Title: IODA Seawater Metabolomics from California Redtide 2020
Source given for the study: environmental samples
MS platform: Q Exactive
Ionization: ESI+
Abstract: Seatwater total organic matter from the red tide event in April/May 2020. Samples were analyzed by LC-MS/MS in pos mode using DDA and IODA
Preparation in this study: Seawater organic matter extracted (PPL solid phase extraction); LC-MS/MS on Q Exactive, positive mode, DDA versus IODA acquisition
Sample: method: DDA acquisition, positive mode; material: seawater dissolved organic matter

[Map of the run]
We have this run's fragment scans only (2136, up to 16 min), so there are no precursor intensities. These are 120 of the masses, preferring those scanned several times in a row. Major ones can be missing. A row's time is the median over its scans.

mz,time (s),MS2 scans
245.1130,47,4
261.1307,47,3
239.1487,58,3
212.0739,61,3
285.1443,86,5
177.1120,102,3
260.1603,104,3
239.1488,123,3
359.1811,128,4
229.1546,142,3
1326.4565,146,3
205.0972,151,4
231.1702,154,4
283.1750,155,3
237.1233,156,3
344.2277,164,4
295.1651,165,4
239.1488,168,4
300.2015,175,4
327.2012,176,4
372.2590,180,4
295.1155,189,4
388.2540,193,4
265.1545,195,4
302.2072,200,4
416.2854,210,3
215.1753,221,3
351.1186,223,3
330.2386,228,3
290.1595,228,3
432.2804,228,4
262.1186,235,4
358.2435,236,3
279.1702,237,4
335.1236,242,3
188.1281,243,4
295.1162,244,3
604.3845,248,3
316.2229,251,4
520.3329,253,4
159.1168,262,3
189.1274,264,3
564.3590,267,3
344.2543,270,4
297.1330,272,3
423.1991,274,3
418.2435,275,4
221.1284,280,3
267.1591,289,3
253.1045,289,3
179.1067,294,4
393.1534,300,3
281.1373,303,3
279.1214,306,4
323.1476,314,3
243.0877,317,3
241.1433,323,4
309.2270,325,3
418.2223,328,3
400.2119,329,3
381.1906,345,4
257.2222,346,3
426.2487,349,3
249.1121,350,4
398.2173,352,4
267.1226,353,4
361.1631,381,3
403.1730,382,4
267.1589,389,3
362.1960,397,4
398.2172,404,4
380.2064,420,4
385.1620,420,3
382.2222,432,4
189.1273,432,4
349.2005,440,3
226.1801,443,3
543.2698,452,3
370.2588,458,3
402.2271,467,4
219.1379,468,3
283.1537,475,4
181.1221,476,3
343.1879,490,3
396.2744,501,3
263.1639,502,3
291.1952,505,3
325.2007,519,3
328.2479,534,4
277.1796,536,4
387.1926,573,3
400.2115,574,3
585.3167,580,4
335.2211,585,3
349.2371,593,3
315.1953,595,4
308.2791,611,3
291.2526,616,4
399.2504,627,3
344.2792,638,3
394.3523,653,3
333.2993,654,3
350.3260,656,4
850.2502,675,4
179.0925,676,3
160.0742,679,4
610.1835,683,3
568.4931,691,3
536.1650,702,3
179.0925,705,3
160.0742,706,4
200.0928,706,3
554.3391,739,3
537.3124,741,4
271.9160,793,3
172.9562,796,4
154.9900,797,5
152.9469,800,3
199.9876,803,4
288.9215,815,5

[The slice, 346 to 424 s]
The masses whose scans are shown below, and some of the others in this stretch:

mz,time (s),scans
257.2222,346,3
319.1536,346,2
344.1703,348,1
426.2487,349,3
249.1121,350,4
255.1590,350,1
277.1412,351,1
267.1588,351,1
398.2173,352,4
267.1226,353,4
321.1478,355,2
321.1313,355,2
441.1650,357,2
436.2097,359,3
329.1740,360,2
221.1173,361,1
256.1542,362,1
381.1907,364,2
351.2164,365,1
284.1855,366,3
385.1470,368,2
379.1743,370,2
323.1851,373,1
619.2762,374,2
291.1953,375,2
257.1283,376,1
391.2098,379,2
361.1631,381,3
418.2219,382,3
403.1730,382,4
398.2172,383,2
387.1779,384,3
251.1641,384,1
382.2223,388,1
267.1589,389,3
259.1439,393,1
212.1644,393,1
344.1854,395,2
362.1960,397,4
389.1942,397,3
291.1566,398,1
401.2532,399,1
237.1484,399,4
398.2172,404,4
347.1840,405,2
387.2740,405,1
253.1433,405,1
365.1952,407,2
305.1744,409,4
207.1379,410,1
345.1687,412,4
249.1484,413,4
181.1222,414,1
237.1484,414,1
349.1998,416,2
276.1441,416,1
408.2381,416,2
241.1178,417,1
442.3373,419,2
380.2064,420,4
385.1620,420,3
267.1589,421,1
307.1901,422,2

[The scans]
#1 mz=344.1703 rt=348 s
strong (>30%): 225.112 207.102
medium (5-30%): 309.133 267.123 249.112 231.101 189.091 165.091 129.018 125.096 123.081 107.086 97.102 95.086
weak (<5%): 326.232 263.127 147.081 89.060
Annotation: C16H26NO7+; most likely C16H22O7 as [M+NH4]+. No structure assigned.
Peak assignments: 309.133: C16H21O6+ | 267.123: C14H19O5+ | 249.112: C14H17O4+ | 225.112: C12H17O4+ | 207.102: C12H15O3+ | 189.091: C12H13O2+ | 165.091: C10H13O2+ | 147.081: C10H11O+ | 129.018: C5H5O4+ | 125.096: C8H13O+ | 107.086: C8H11+ | 97.102: C7H13+ | 95.086: C7H11+ | 89.060: C4H9O2+

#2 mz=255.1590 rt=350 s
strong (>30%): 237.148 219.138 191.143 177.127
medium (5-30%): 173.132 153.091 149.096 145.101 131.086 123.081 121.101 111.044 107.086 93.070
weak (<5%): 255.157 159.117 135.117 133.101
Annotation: C14H23O4+; most likely C14H22O4 as [M+H]+. No structure assigned.
Peak assignments: 255.157: C14H23O4+ (precursor) | 237.148: C14H21O3+ | 219.138: C14H19O2+ | 191.143: C13H19O+ | 177.127: C12H17O+ | 173.132: C13H17+ | 159.117: C12H15+ | 153.091: C9H13O2+ | 149.096: C10H13O+ | 135.117: C10H15+ | 131.086: C10H11+ | 111.044: C6H7O2+ | 107.086: C8H11+ | 93.070: C7H9+

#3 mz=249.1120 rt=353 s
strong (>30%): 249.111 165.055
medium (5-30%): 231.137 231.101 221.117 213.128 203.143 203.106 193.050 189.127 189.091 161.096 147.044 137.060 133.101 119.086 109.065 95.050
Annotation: Ion formula C14H17O4+; adduct and structure open.
Peak assignments: 249.111: C14H17O4+ (precursor) | 231.101: C14H15O3+ | 221.117: C13H17O3+ | 203.106: C13H15O2+ | 193.050: C10H9O4+ | 189.091: C12H13O2+ | 165.055: C9H9O3+ | 161.096: C11H13O+ | 147.044: C9H7O2+ | 137.060: C8H9O2+ | 119.086: C9H11+ | 109.065: C7H9O+ | 95.050: C6H7O+

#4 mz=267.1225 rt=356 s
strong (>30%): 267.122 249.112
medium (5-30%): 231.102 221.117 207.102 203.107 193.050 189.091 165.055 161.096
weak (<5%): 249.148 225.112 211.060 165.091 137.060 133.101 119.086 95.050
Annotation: Ion formula C14H19O5+; adduct and structure open.
Peak assignments: 267.122: C14H19O5+ (precursor) | 249.112: C14H17O4+ | 231.102: C14H15O3+ | 221.117: C13H17O3+ | 207.102: C12H15O3+ | 203.107: C13H15O2+ | 193.050: C10H9O4+ | 189.091: C12H13O2+ | 165.055: C9H9O3+ | 161.096: C11H13O+

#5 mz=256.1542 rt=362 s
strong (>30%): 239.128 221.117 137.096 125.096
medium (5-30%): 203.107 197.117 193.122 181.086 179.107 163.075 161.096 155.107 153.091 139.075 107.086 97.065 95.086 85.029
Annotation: Ion formula C13H22NO4+; adduct and structure open.
Peak assignments: 239.128: C13H19O4+ | 221.117: C13H17O3+ | 203.107: C13H15O2+ | 197.117: C11H17O3+ | 193.122: C12H17O2+ | 181.086: C10H13O3+ | 179.107: C11H15O2+ | 163.075: C10H11O2+ | 161.096: C11H13O+ | 155.107: C9H15O2+ | 153.091: C9H13O2+ | 139.075: C8H11O2+ | 137.096: C9H13O+ | 125.096: C8H13O+ | 107.086: C8H11+ | 97.065: C6H9O+ | 95.086: C7H11+ | 85.029: C4H5O2+

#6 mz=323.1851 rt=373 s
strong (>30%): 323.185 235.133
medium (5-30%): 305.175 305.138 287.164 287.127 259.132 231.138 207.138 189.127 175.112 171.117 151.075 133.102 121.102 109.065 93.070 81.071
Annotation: Ion formula C18H27O5+; adduct and structure open.
Peak assignments: 323.185: C18H27O5+ (precursor) | 305.175: C18H25O4+ | 287.164: C18H23O3+ | 235.133: C14H19O3+ | 231.138: C15H19O2+ | 207.138: C13H19O2+ | 189.127: C13H17O+ | 175.112: C12H15O+ | 171.117: C13H15+ | 151.075: C9H11O2+ | 109.065: C7H9O+ | 93.070: C7H9+ | 81.071: C6H9+

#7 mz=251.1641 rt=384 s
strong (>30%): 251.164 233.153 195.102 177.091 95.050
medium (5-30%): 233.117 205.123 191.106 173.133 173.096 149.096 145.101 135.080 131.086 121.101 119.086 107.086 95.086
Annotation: Level 3: related to the [M+H-H2O]+ ion of artemisinin, CC1CCC2C(C)C(=O)OC3OC4(C)CCC1C32OO4, with +H2 -O (-13.9793 Da). Ion formula C15H23O3+. Probably a carbonyl reduced to CH2; the site is not known. The scaffold is a hypothesis.
Peak assignments: 251.164: C15H23O3+ (precursor) | 233.153: C15H21O2+ | 205.123: C13H17O2+ | 191.106: C12H15O2+ | 177.091: C11H13O2+ | 173.133: C13H17+ | 173.096: C12H13O+ | 149.096: C10H13O+ | 131.086: C10H11+ | 119.086: C9H11+ | 107.086: C8H11+ | 95.086: C7H11+ | 95.050: C6H7O+

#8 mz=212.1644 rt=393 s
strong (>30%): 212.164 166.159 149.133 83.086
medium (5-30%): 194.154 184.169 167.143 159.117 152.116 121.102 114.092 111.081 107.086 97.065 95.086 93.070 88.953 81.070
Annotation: Ion formula C12H22NO2+; adduct and structure open.
Peak assignments: 212.164: C12H22NO2+ (precursor) | 194.154: C12H20NO+ | 184.169: C11H22NO+ | 167.143: C11H19O+ | 166.159: C11H20N+ | 159.117: C12H15+ | 149.133: C11H17+ | 114.092: C6H12NO+ | 111.081: C7H11O+ | 107.086: C8H11+ | 97.065: C6H9O+ | 95.086: C7H11+ | 93.070: C7H9+ | 83.086: C6H11+ | 81.070: C6H9+

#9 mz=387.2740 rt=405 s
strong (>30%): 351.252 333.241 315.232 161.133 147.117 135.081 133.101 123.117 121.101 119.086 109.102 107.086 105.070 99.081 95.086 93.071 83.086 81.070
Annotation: C21H39O6+; most likely C21H38O6 as [M+H]+. No structure assigned.
Peak assignments: 351.252: C21H35O4+ | 315.232: C21H31O2+ | 161.133: C12H17+ | 147.117: C11H15+ | 123.117: C9H15+ | 119.086: C9H11+ | 109.102: C8H13+ | 107.086: C8H11+ | 105.070: C8H9+ | 99.081: C6H11O+ | 95.086: C7H11+ | 93.071: C7H9+ | 83.086: C6H11+ | 81.070: C6H9+

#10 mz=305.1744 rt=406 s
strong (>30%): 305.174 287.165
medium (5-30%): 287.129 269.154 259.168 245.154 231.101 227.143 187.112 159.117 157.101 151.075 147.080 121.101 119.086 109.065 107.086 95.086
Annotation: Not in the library, but it fragments like parthenolide (C=C1C(=O)OC2C1CCC(C)=CCCC1(C)OC21) offset by +56.0262 = +C3H4O. Formula C18H24O4, [M+H]+. The link is tentative.
Peak assignments: 305.174: C18H25O4+ (precursor) | 287.165: C18H23O3+ | 269.154: C18H21O2+ | 245.154: C16H21O2+ | 231.101: C14H15O3+ | 227.143: C16H19O+ | 187.112: C13H15O+ | 159.117: C12H15+ | 157.101: C12H13+ | 151.075: C9H11O2+ | 147.080: C10H11O+ | 119.086: C9H11+ | 109.065: C7H9O+ | 107.086: C8H11+ | 95.086: C7H11+

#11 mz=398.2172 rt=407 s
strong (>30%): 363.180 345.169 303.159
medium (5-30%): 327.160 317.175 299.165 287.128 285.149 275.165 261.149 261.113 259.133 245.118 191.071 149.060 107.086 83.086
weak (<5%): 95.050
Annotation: C20H32NO7+; most likely C20H28O7 as [M+NH4]+. No structure assigned.
Peak assignments: 363.180: C20H27O6+ | 345.169: C20H25O5+ | 327.160: C20H23O4+ | 317.175: C19H25O4+ | 303.159: C18H23O4+ | 299.165: C19H23O3+ | 287.128: C17H19O4+ | 285.149: C18H21O3+ | 275.165: C17H23O3+ | 261.149: C16H21O3+ | 191.071: C11H11O3+ | 149.060: C9H9O2+ | 107.086: C8H11+ | 95.050: C6H7O+ | 83.086: C6H11+

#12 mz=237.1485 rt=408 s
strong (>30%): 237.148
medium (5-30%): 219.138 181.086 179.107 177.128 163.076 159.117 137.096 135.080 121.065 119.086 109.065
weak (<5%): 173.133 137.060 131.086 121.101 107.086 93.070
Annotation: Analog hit: Dihydroartemisinin | CC1CCC2C(C)C(O)OC3OC4(C)CCC1C32OO4 | [M+H-2H2O]+ | delta -12.0000 | -C. Ion formula C14H21O3+. Treat the relationship as a lead only.
Peak assignments: 237.148: C14H21O3+ (precursor) | 219.138: C14H19O2+ | 179.107: C11H15O2+ | 177.128: C12H17O+ | 173.133: C13H17+ | 159.117: C12H15+ | 137.096: C9H13O+ | 137.060: C8H9O2+ | 131.086: C10H11+ | 121.065: C8H9O+ | 119.086: C9H11+ | 109.065: C7H9O+ | 107.086: C8H11+ | 93.070: C7H9+

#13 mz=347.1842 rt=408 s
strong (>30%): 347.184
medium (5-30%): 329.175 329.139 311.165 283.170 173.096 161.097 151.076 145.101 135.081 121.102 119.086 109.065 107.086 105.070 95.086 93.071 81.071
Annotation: Ion formula C20H27O5+; adduct and structure open.
Peak assignments: 347.184: C20H27O5+ (precursor) | 329.175: C20H25O4+ | 311.165: C20H23O3+ | 283.170: C19H23O2+ | 173.096: C12H13O+ | 161.097: C11H13O+ | 151.076: C9H11O2+ | 119.086: C9H11+ | 109.065: C7H9O+ | 107.086: C8H11+ | 105.070: C8H9+ | 95.086: C7H11+ | 93.071: C7H9+ | 81.071: C6H9+

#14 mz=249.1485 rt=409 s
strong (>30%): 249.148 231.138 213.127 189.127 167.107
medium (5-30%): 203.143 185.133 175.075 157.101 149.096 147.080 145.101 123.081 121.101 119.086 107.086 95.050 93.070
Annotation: C15H21O3+; most likely C15H20O3 as [M+H]+. No structure assigned.
Peak assignments: 249.148: C15H21O3+ (precursor) | 231.138: C15H19O2+ | 213.127: C15H17O+ | 203.143: C14H19O+ | 189.127: C13H17O+ | 185.133: C14H17+ | 175.075: C11H11O2+ | 167.107: C10H15O2+ | 157.101: C12H13+ | 149.096: C10H13O+ | 147.080: C10H11O+ | 119.086: C9H11+ | 107.086: C8H11+ | 95.050: C6H7O+ | 93.070: C7H9+

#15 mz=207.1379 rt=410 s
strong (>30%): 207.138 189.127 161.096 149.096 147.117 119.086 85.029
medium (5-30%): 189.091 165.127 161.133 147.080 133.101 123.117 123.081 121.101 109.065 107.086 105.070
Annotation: Ion formula C13H19O2+; adduct and structure open.
Peak assignments: 207.138: C13H19O2+ (precursor) | 189.127: C13H17O+ | 165.127: C11H17O+ | 161.133: C12H17+ | 161.096: C11H13O+ | 149.096: C10H13O+ | 147.117: C11H15+ | 147.080: C10H11O+ | 123.117: C9H15+ | 119.086: C9H11+ | 109.065: C7H9O+ | 107.086: C8H11+ | 105.070: C8H9+ | 85.029: C4H5O2+

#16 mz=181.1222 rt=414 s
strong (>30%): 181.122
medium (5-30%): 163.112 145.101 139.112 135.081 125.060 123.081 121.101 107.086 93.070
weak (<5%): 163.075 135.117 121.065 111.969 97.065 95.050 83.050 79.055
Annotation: Ion formula C11H17O2+; adduct and structure open.
Peak assignments: 181.122: C11H17O2+ (precursor) | 163.112: C11H15O+ | 139.112: C9H15O+ | 135.117: C10H15+ | 125.060: C7H9O2+ | 121.065: C8H9O+ | 107.086: C8H11+ | 97.065: C6H9O+ | 95.050: C6H7O+ | 93.070: C7H9+ | 83.050: C5H7O+ | 79.055: C6H7+

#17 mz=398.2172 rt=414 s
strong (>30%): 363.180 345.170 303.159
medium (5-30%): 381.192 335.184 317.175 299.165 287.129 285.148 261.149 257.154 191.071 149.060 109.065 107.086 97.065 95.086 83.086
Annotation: C20H32NO7+; most likely C20H28O7 as [M+NH4]+. No structure assigned.
Peak assignments: 381.192: C20H29O7+ | 363.180: C20H27O6+ | 345.170: C20H25O5+ | 317.175: C19H25O4+ | 303.159: C18H23O4+ | 299.165: C19H23O3+ | 287.129: C17H19O4+ | 285.148: C18H21O3+ | 261.149: C16H21O3+ | 257.154: C17H21O2+ | 191.071: C11H11O3+ | 149.060: C9H9O2+ | 109.065: C7H9O+ | 107.086: C8H11+ | 97.065: C6H9O+ | 95.086: C7H11+ | 83.086: C6H11+

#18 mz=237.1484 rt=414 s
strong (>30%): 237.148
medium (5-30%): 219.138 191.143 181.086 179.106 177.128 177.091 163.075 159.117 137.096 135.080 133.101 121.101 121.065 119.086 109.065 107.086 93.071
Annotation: Formula only (level 4): C14H20O3, [M+H]+.
Peak assignments: 237.148: C14H21O3+ (precursor) | 219.138: C14H19O2+ | 191.143: C13H19O+ | 181.086: C10H13O3+ | 179.106: C11H15O2+ | 177.128: C12H17O+ | 177.091: C11H13O2+ | 163.075: C10H11O2+ | 159.117: C12H15+ | 137.096: C9H13O+ | 121.065: C8H9O+ | 119.086: C9H11+ | 109.065: C7H9O+ | 107.086: C8H11+ | 93.071: C7H9+

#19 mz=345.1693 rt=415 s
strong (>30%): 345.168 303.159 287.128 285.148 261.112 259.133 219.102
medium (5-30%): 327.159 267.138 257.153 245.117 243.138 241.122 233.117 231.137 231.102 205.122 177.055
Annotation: Ion formula C20H25O5+; adduct and structure open.
Peak assignments: 345.168: C20H25O5+ (precursor) | 327.159: C20H23O4+ | 303.159: C18H23O4+ | 287.128: C17H19O4+ | 285.148: C18H21O3+ | 267.138: C18H19O2+ | 261.112: C15H17O4+ | 259.133: C16H19O3+ | 257.153: C17H21O2+ | 245.117: C15H17O3+ | 243.138: C16H19O2+ | 241.122: C16H17O2+ | 233.117: C14H17O3+ | 231.102: C14H15O3+ | 219.102: C13H15O3+ | 205.122: C13H17O2+ | 177.055: C10H9O3+

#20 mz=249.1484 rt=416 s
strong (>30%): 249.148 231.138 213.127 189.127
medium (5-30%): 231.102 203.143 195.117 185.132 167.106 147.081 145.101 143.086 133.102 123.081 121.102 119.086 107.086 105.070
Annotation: Ion formula C15H21O3+; adduct and structure open.
Peak assignments: 249.148: C15H21O3+ (precursor) | 231.138: C15H19O2+ | 213.127: C15H17O+ | 203.143: C14H19O+ | 195.117: C15H15+ | 189.127: C13H17O+ | 185.132: C14H17+ | 167.106: C10H15O2+ | 147.081: C10H11O+ | 143.086: C11H11+ | 119.086: C9H11+ | 107.086: C8H11+ | 105.070: C8H9+

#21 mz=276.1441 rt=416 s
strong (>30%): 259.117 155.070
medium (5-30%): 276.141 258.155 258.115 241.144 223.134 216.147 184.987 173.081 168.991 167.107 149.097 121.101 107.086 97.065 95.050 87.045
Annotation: C12H22NO6+; most likely C12H18O6 as [M+NH4]+. No structure assigned.
Peak assignments: 173.081: C8H13O4+ | 167.107: C10H15O2+ | 155.070: C8H11O3+ | 149.097: C10H13O+ | 107.086: C8H11+ | 97.065: C6H9O+ | 95.050: C6H7O+ | 87.045: C4H7O2+

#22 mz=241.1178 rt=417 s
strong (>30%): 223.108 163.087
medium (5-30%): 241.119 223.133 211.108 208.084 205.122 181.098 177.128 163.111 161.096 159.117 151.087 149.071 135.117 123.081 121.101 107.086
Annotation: C11H17N2O4+; most likely C11H16N2O4 as [M+H]+. No structure assigned.
Peak assignments: 241.119: C11H17N2O4+ (precursor) | 223.108: C11H15N2O3+ | 211.108: C10H15N2O3+ | 208.084: C10H12N2O3+• | 181.098: C9H13N2O2+ | 163.087: C9H11N2O+ | 151.087: C8H11N2O+ | 149.071: C8H9N2O+ | 135.117: C10H15+ | 107.086: C8H11+

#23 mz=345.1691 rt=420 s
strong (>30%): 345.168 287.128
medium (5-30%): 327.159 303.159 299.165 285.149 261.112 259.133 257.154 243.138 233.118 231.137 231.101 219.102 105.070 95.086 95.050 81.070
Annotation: Ion formula C20H25O5+; adduct and structure open.
Peak assignments: 345.168: C20H25O5+ (precursor) | 327.159: C20H23O4+ | 303.159: C18H23O4+ | 299.165: C19H23O3+ | 287.128: C17H19O4+ | 285.149: C18H21O3+ | 261.112: C15H17O4+ | 259.133: C16H19O3+ | 257.154: C17H21O2+ | 243.138: C16H19O2+ | 233.118: C14H17O3+ | 231.137: C15H19O2+ | 231.101: C14H15O3+ | 219.102: C13H15O3+ | 105.070: C8H9+ | 95.086: C7H11+ | 95.050: C6H7O+ | 81.070: C6H9+

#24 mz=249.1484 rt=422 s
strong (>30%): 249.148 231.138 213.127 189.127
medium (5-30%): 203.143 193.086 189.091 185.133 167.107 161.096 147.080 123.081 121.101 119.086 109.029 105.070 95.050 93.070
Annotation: Ion formula C15H21O3+; adduct and structure open. Class: Prenol lipids.
Peak assignments: 249.148: C15H21O3+ (precursor) | 231.138: C15H19O2+ | 213.127: C15H17O+ | 203.143: C14H19O+ | 193.086: C11H13O3+ | 189.127: C13H17O+ | 189.091: C12H13O2+ | 185.133: C14H17+ | 167.107: C10H15O2+ | 161.096: C11H13O+ | 147.080: C10H11O+ | 119.086: C9H11+ | 109.029: C6H5O2+ | 105.070: C8H9+ | 95.050: C6H7O+ | 93.070: C7H9+

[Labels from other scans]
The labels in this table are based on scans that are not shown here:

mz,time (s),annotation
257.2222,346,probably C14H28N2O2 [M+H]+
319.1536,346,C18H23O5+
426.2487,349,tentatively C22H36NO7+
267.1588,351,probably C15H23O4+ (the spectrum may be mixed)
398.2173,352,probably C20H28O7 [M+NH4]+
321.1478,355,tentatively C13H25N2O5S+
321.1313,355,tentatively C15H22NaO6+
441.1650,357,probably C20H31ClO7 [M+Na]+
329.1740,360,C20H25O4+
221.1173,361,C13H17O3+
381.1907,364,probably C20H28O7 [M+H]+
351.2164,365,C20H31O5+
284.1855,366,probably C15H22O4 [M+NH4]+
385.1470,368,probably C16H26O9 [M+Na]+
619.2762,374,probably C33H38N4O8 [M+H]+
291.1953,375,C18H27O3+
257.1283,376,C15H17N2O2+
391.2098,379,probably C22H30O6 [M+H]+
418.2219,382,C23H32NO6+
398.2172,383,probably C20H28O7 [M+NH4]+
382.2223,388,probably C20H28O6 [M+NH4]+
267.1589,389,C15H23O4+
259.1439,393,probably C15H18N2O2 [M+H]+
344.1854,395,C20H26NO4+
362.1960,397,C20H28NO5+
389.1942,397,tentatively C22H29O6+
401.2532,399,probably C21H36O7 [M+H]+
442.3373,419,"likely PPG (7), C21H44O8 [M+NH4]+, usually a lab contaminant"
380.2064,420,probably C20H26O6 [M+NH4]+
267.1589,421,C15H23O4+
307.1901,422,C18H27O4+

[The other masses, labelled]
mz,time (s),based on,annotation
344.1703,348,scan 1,probably C16H22O7 [M+NH4]+
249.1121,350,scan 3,C14H17O4+
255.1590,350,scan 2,probably C14H22O4 [M+H]+
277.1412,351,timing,probably [M+Na]+ of the molecule that gives 255.1590 (C14H22O4)
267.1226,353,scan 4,C14H19O5+
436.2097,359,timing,probably [M+NH4]+ of the molecule that gives 441.1650 (C20H31ClO7)
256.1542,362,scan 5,C13H22NO4+
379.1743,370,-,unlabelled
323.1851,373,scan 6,C18H27O5+
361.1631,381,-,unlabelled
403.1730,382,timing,probably [M+Na]+ of the molecule that gives 398.2172 (C20H28O7)
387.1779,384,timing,probably [M+Na]+ of the molecule that gives 382.2223 (C20H28O6)
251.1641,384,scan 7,C15H23O3+
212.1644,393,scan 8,C12H22NO2+
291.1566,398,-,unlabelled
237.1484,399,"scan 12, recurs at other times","C14H21O3+ (perhaps background, or a peak's tail)"
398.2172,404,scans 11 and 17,probably C20H28O7 [M+NH4]+
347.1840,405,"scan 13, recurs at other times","C20H27O5+ (perhaps background, or a peak's tail)"
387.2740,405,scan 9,probably C21H38O6 [M+H]+
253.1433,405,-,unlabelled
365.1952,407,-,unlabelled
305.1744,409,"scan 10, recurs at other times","probably C18H24O4 [M+H]+ (perhaps background, or a peak's tail)"
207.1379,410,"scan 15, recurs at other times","C13H19O2+ (perhaps background, or a peak's tail)"
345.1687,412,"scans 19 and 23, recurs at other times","C20H25O5+ (perhaps background, or a peak's tail)"
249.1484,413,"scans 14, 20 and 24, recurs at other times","probably C15H20O3 [M+H]+ (perhaps background, or a peak's tail)"
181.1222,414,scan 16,C11H17O2+
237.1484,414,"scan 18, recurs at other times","probably C14H20O3 [M+H]+ (perhaps background, or a peak's tail)"
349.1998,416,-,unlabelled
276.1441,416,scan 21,probably C12H18O6 [M+NH4]+
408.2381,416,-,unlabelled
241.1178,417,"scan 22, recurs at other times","probably C11H16N2O4 [M+H]+ (perhaps background, or a peak's tail)"
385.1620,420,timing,probably [M+Na]+ of the molecule that gives 380.2064 (C20H26O6)

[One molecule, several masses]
- At 350 s, 2 masses probably come from one molecule, C14H22O4: 255.1590 [M+H]+ and 277.1412 [M+Na]+.
- At 357 s, 2 masses probably come from one molecule, C20H31ClO7: 441.1650 [M+Na]+ and 436.2097 [M+NH4]+.
- At 383 s, 2 masses probably come from one molecule, C20H28O7: 398.2172 [M+NH4]+ and 403.1730 [M+Na]+.
- At 388 s, 2 masses probably come from one molecule, C20H28O6: 382.2223 [M+NH4]+ and 387.1779 [M+Na]+.
- At 420 s, 2 masses probably come from one molecule, C20H26O6: 380.2064 [M+NH4]+ and 385.1620 [M+Na]+.